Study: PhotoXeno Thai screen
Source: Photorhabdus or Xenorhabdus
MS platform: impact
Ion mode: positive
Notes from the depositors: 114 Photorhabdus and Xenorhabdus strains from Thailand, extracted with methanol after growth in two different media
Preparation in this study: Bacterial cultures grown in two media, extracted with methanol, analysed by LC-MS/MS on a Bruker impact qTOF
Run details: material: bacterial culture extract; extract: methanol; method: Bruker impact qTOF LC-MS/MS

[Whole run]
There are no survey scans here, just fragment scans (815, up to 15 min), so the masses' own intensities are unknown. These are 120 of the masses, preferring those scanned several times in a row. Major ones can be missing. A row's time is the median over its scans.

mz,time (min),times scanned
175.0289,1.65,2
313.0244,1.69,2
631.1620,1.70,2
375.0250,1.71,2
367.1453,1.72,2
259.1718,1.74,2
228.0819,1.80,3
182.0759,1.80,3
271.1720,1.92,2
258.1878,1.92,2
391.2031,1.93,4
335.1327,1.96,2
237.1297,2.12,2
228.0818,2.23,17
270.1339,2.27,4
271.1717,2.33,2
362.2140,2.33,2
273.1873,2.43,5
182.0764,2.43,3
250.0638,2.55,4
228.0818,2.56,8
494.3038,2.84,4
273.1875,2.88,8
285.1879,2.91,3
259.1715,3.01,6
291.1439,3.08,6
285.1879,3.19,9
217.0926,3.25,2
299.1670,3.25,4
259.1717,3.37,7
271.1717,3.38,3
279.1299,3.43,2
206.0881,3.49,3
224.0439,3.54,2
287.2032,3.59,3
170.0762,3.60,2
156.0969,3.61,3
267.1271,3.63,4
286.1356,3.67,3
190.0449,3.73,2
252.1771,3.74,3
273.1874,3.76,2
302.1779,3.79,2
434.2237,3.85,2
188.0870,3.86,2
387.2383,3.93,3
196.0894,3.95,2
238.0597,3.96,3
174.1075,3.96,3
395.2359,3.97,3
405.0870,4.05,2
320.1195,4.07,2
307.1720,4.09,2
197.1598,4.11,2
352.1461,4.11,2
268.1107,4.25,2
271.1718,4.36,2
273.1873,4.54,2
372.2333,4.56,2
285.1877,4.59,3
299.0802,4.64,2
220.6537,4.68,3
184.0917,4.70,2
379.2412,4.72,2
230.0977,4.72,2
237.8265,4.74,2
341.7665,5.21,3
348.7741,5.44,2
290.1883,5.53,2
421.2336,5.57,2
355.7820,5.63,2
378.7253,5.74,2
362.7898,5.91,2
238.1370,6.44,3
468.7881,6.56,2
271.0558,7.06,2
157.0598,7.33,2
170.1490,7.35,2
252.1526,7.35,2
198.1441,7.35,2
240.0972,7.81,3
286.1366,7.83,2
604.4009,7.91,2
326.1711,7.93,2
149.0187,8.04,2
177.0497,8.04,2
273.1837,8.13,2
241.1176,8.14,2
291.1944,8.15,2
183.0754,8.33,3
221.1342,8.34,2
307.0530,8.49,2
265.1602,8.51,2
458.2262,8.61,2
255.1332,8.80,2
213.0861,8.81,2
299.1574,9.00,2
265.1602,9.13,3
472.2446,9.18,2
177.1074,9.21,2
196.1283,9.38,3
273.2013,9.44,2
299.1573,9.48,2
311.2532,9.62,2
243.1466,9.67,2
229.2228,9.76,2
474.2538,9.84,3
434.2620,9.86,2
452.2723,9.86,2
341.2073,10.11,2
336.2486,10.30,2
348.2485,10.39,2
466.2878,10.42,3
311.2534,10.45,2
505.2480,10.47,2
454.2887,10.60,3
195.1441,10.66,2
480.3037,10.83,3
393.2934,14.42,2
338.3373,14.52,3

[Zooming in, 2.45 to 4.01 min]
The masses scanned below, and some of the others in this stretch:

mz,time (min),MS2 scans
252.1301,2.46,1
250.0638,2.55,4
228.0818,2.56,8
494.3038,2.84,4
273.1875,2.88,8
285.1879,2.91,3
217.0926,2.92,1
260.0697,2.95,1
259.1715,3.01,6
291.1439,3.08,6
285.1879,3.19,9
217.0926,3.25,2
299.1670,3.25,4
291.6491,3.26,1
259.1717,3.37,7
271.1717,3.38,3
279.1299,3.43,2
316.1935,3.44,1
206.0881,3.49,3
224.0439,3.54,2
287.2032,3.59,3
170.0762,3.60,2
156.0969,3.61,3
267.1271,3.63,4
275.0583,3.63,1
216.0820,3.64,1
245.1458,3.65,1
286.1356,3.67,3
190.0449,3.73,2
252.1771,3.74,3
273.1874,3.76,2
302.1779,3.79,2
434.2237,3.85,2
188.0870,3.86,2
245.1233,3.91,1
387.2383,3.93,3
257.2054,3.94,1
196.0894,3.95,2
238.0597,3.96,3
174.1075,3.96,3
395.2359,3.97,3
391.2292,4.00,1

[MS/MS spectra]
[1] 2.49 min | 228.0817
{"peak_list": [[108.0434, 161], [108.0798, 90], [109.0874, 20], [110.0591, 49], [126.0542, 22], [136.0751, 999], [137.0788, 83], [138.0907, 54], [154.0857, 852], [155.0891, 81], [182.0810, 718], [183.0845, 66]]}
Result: Peaks explained: 182.0810 C9H12NO3+, 154.0857 C8H12NO2+, 136.0751 C8H10NO+. C10H14NO5+; most likely C10H13NO5 as [M+H]+. No structure assigned. Estimated probability 0.83.

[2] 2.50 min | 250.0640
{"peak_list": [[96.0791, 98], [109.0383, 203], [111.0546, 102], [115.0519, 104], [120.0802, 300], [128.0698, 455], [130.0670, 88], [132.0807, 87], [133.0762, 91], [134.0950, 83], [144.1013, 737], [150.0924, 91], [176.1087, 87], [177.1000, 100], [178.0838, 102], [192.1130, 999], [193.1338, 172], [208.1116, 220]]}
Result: Appears at about the same time as scan 1, and the two masses fit one molecule, C10H13NO5, as [M+H]+ there and [M+Na]+ here. The ion is then C10H13NNaO5+.

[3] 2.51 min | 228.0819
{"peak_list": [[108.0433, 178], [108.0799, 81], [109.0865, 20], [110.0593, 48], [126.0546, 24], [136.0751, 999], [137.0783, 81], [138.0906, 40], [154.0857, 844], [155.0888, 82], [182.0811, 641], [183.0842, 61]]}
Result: Fragments: 182.0811 C9H12NO3+, 154.0857 C8H12NO2+, 136.0751 C8H10NO+, 108.0433 C6H6NO+. C10H14NO5+; most likely C10H13NO5 as [M+H]+. No structure assigned. Estimated probability 0.83.

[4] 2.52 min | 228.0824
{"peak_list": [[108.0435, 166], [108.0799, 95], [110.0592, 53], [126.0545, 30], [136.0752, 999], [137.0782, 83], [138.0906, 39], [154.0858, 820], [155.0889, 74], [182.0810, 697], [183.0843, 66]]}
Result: Peaks explained: 154.0858 C8H12NO2+, 136.0752 C8H10NO+. C10H14NO5+; most likely C10H13NO5 as [M+H]+. No structure assigned. Estimated probability 0.83.

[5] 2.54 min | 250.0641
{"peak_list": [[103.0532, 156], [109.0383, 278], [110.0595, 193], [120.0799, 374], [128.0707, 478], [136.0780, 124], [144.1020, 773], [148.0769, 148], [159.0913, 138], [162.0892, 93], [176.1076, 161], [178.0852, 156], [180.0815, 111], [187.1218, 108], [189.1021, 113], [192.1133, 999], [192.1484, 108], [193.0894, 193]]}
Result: Elutes with scan 1, and together they fit one molecule, C10H13NO5, as [M+H]+ there and [M+Na]+ here. So this ion is probably C10H13NNaO5+.

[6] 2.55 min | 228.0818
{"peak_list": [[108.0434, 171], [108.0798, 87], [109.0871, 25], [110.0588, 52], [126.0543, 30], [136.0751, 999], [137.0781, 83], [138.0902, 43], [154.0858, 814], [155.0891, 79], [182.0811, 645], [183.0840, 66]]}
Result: Assigned product ions: 182.0811 C9H12NO3+, 154.0858 C8H12NO2+, 136.0751 C8H10NO+, 110.0588 C6H8NO+, 108.0798 C7H10N+, 108.0434 C6H6NO+. C10H14NO5+; most likely C10H13NO5 as [M+H]+. No structure assigned. Estimated probability 0.83.

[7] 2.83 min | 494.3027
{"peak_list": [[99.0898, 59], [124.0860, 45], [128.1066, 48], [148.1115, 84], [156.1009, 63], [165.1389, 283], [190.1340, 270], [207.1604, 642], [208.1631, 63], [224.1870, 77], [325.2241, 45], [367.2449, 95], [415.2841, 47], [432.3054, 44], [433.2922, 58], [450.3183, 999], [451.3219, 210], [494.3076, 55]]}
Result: Fragments with one fitting formula: 165.1389 C10H17N2+, 99.0898 C5H11N2+.

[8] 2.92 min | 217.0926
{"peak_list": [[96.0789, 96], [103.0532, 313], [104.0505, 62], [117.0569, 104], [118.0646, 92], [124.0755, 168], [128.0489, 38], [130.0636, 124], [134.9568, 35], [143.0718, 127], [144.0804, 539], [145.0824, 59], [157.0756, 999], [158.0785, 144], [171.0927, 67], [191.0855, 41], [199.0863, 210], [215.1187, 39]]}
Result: Peaks explained: 157.0756 C10H9N2+, 144.0804 C10H10N+. C12H13N2O2+; most likely C12H12N2O2 as [M+H]+. No structure assigned. Estimated probability 0.73.

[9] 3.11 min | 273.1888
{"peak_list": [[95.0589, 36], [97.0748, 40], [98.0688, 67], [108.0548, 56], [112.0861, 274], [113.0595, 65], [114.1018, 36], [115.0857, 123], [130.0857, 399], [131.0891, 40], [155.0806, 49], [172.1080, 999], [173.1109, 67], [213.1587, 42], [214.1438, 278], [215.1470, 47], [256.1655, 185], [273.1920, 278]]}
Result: Fragment formulas: 214.1438 C11H20NO3+, 172.1080 C7H14N3O2+, 130.0857 C6H12NO2+. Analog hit: Arg-C5:0 | CCCCC(=O)NC(CCCNC(=N)N)C(=O)O | [M+H]+ | delta +14.0157 | +CH2. Ion C12H25N4O3+, neutral C12H24N4O3. Suggests one more CH2 (methylated form or homolog). Treat the relationship as a lead only.

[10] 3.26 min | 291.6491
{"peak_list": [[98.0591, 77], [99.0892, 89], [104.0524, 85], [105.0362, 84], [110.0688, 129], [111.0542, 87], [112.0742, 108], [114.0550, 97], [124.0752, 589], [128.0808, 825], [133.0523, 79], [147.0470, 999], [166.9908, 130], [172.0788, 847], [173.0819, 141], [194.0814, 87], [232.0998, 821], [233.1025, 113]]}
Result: Not annotated.

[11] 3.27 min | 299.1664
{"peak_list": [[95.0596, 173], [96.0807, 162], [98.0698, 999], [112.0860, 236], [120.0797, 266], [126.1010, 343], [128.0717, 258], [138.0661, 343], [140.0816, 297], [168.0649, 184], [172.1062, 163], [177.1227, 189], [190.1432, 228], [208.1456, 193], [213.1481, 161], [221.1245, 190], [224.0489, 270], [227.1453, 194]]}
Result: Fragments with one fitting formula: 96.0807 C6H10N+.

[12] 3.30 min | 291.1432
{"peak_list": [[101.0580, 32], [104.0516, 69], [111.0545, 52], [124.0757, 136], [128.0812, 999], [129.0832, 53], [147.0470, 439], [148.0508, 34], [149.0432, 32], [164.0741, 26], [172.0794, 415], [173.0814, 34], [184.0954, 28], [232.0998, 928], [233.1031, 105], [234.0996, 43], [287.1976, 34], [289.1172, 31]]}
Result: Fragments: 232.0998 C10H18NO3S+, 172.0794 C8H14NOS+, 147.0470 C6H11O2S+, 128.0812 C5H10N3O+. Tentative composition C11H23N4O3S+. Estimated probability 0.51.

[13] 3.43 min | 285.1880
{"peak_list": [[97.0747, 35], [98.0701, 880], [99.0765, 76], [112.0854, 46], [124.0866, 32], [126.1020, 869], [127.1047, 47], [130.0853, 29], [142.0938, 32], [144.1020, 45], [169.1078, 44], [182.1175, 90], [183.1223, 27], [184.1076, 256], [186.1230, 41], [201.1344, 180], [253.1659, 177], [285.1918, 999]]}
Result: Formula candidates: C13H25N4O3+, score 0.55. The first would be C13H24N4O3 as [M+H]+.

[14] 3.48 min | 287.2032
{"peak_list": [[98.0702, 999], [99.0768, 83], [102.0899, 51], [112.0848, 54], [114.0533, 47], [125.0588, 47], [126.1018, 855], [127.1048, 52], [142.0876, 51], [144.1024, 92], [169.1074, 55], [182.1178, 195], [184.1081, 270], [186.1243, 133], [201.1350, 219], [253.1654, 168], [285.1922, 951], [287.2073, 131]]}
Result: Formula candidates: C13H27N4O3+, score 0.39.

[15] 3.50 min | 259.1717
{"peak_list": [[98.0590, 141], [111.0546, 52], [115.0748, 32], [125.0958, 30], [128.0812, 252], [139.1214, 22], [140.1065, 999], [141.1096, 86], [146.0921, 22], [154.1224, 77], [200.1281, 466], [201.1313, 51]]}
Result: Formula candidates: C11H23N4O3+, score 0.10.

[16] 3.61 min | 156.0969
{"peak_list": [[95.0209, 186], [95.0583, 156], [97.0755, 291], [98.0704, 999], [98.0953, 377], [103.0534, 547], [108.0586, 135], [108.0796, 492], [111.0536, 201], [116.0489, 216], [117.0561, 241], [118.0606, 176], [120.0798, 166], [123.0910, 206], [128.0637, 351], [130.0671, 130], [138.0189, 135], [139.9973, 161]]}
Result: Not annotated.

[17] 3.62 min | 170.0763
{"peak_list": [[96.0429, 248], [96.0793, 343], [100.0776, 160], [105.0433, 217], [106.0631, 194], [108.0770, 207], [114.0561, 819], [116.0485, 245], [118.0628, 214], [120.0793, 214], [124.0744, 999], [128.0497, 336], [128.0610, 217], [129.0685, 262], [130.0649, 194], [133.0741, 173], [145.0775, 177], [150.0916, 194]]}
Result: Unassigned.

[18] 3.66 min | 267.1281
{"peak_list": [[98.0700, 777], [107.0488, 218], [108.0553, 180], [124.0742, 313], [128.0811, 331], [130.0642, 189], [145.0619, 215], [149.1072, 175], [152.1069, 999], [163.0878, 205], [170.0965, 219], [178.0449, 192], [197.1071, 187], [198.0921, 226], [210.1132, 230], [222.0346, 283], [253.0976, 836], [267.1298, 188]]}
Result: No confident match or formula.

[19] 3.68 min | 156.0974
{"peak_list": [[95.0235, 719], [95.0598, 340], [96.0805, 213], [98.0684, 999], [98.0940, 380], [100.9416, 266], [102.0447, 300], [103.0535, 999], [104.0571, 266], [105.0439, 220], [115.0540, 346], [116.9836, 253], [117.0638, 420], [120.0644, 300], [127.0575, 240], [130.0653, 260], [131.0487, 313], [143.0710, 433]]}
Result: No annotation.

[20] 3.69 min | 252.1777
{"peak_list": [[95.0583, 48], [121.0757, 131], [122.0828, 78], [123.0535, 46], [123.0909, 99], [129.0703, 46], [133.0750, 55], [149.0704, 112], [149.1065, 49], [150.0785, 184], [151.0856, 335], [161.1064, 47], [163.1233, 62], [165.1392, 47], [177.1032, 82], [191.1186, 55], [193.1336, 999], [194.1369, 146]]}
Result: Tentative composition C12H22N5O+. A better scan would help confirm this. Estimated probability 0.67.
Structure candidates for C12H21N5O [M+H]+, most likely first:
CC(C)C1C(=O)C(CCCNC(=N)N)=NC=C1N, p=0.13
CCC(C)c1ncc(CCCNC(=N)N)[nH]c1=O (in silico), p=0.05
Arglecin, CC(C)Cc1ncc(CCCNC(=N)N)[nH]c1=O, p=0.04
other, p=0.78

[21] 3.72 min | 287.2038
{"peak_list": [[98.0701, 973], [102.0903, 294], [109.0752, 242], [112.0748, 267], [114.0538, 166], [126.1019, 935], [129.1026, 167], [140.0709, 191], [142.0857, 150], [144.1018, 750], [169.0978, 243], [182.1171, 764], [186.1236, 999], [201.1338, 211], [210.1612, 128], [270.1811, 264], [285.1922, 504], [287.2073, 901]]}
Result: Formula candidates: C13H27N4O3+, score 0.64. The first would be C13H26N4O3 as [M+H]+. Assuming C13H27N4O3+: fragments: 186.1236 C8H16N3O2+, 126.1019 C6H12N3+, 98.0701 C4H8N3+.

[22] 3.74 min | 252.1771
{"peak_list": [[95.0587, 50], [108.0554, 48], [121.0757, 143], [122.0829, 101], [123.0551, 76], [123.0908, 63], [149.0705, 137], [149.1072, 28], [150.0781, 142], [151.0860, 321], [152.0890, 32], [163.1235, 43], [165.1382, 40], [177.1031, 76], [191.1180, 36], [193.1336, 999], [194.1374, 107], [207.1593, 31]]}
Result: Tentative composition C12H22N5O+. A better scan would help confirm this. Estimated probability 0.56.
Structure candidates for C12H21N5O [M+H]+, most likely first:
CC(C)C1C(=O)C(CCCNC(=N)N)=NC=C1N, p=0.12
CCC(C)c1ncc(CCCNC(=N)N)[nH]c1=O (in silico), p=0.05
Arglecin, CC(C)Cc1ncc(CCCNC(=N)N)[nH]c1=O, p=0.04
other, p=0.79

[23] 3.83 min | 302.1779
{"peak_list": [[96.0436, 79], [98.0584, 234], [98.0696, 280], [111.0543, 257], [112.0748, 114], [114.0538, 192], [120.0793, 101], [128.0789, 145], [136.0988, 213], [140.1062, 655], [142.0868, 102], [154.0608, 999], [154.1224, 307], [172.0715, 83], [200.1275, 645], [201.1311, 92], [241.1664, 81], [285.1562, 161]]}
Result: Formula candidates: C15H28NO3S+, score 0.14.

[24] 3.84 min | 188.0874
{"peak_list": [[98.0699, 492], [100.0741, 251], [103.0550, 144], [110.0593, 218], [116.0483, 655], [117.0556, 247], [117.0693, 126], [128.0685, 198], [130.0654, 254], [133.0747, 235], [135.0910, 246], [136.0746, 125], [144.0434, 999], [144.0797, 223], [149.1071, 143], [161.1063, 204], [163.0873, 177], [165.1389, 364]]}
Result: No confident match or formula.

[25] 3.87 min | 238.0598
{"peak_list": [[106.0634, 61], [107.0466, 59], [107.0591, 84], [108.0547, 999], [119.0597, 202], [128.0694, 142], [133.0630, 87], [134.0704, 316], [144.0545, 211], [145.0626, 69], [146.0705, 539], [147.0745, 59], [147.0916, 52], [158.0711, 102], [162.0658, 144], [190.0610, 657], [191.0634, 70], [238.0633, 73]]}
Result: Fragment formulas: 190.0610 C9H8N3O2+, 146.0705 C8H8N3+, 134.0704 C7H8N3+, 108.0547 C5H6N3+. C10H12N3O2S+; most likely C10H11N3O2S as [M+H]+. No structure assigned. Estimated probability 0.77.

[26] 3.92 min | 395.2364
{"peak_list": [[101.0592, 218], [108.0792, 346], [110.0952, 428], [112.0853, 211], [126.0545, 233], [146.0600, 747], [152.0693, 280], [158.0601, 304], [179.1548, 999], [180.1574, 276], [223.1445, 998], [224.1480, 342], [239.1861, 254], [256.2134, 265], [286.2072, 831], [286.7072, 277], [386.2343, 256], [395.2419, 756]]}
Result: Unassigned.

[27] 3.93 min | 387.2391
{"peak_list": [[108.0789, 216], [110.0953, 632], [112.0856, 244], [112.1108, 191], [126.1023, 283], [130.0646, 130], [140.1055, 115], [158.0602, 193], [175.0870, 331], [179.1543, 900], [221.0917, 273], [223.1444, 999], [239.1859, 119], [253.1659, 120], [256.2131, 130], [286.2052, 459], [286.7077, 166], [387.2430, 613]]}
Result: Fragments with one fitting formula: 112.1108 C7H14N+.

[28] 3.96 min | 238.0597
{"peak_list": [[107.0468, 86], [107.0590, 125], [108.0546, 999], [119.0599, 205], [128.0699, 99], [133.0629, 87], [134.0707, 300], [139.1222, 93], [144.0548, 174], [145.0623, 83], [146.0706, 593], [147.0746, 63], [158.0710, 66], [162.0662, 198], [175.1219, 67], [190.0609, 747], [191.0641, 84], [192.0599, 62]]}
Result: Peaks explained: 190.0609 C9H8N3O2+, 146.0706 C8H8N3+, 134.0707 C7H8N3+, 108.0546 C5H6N3+. C10H12N3O2S+; most likely C10H11N3O2S as [M+H]+. No structure assigned. Estimated probability 0.78.

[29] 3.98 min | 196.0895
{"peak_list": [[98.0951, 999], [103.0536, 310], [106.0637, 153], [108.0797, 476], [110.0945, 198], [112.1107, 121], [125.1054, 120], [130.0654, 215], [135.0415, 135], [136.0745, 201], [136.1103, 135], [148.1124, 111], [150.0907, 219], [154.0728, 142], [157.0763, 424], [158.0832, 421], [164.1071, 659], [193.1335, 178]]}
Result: Unknown.

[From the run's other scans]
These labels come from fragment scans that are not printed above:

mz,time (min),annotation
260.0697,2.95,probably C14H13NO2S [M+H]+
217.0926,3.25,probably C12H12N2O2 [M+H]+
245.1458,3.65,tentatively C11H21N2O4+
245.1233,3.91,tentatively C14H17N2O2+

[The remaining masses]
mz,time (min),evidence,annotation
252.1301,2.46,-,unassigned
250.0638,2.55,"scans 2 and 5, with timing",probably [M+Na]+ of the molecule that gives 228.0818 (C10H13NO5)
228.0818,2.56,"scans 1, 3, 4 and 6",probably C10H13NO5 [M+H]+
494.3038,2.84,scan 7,unassigned
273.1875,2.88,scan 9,probably C12H24N4O3 [M+H]+
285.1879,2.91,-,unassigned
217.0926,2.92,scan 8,probably C12H12N2O2 [M+H]+
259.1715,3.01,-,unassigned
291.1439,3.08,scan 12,tentatively C11H23N4O3S+
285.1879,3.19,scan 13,unassigned
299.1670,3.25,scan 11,unassigned
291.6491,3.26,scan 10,unassigned
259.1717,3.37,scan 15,unassigned
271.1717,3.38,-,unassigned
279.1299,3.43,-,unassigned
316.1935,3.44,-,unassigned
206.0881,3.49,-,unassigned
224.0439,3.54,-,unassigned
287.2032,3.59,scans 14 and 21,unassigned
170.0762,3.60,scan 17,unassigned
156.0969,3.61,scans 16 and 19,unassigned
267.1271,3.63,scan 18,unassigned
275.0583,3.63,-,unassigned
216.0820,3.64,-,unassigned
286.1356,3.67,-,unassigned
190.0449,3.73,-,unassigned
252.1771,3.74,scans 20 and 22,tentatively C12H22N5O+
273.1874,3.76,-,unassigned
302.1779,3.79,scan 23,unassigned
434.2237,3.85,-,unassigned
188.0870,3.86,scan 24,unassigned
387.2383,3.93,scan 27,unassigned
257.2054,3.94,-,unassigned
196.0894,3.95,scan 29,unassigned
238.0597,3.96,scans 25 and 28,probably C10H11N3O2S [M+H]+
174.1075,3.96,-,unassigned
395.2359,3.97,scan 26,unassigned
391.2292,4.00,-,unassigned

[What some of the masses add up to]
- At 2.56 min, 2 masses probably come from one molecule, C10H13NO5: 228.0818 [M+H]+ and 250.0638 [M+Na]+.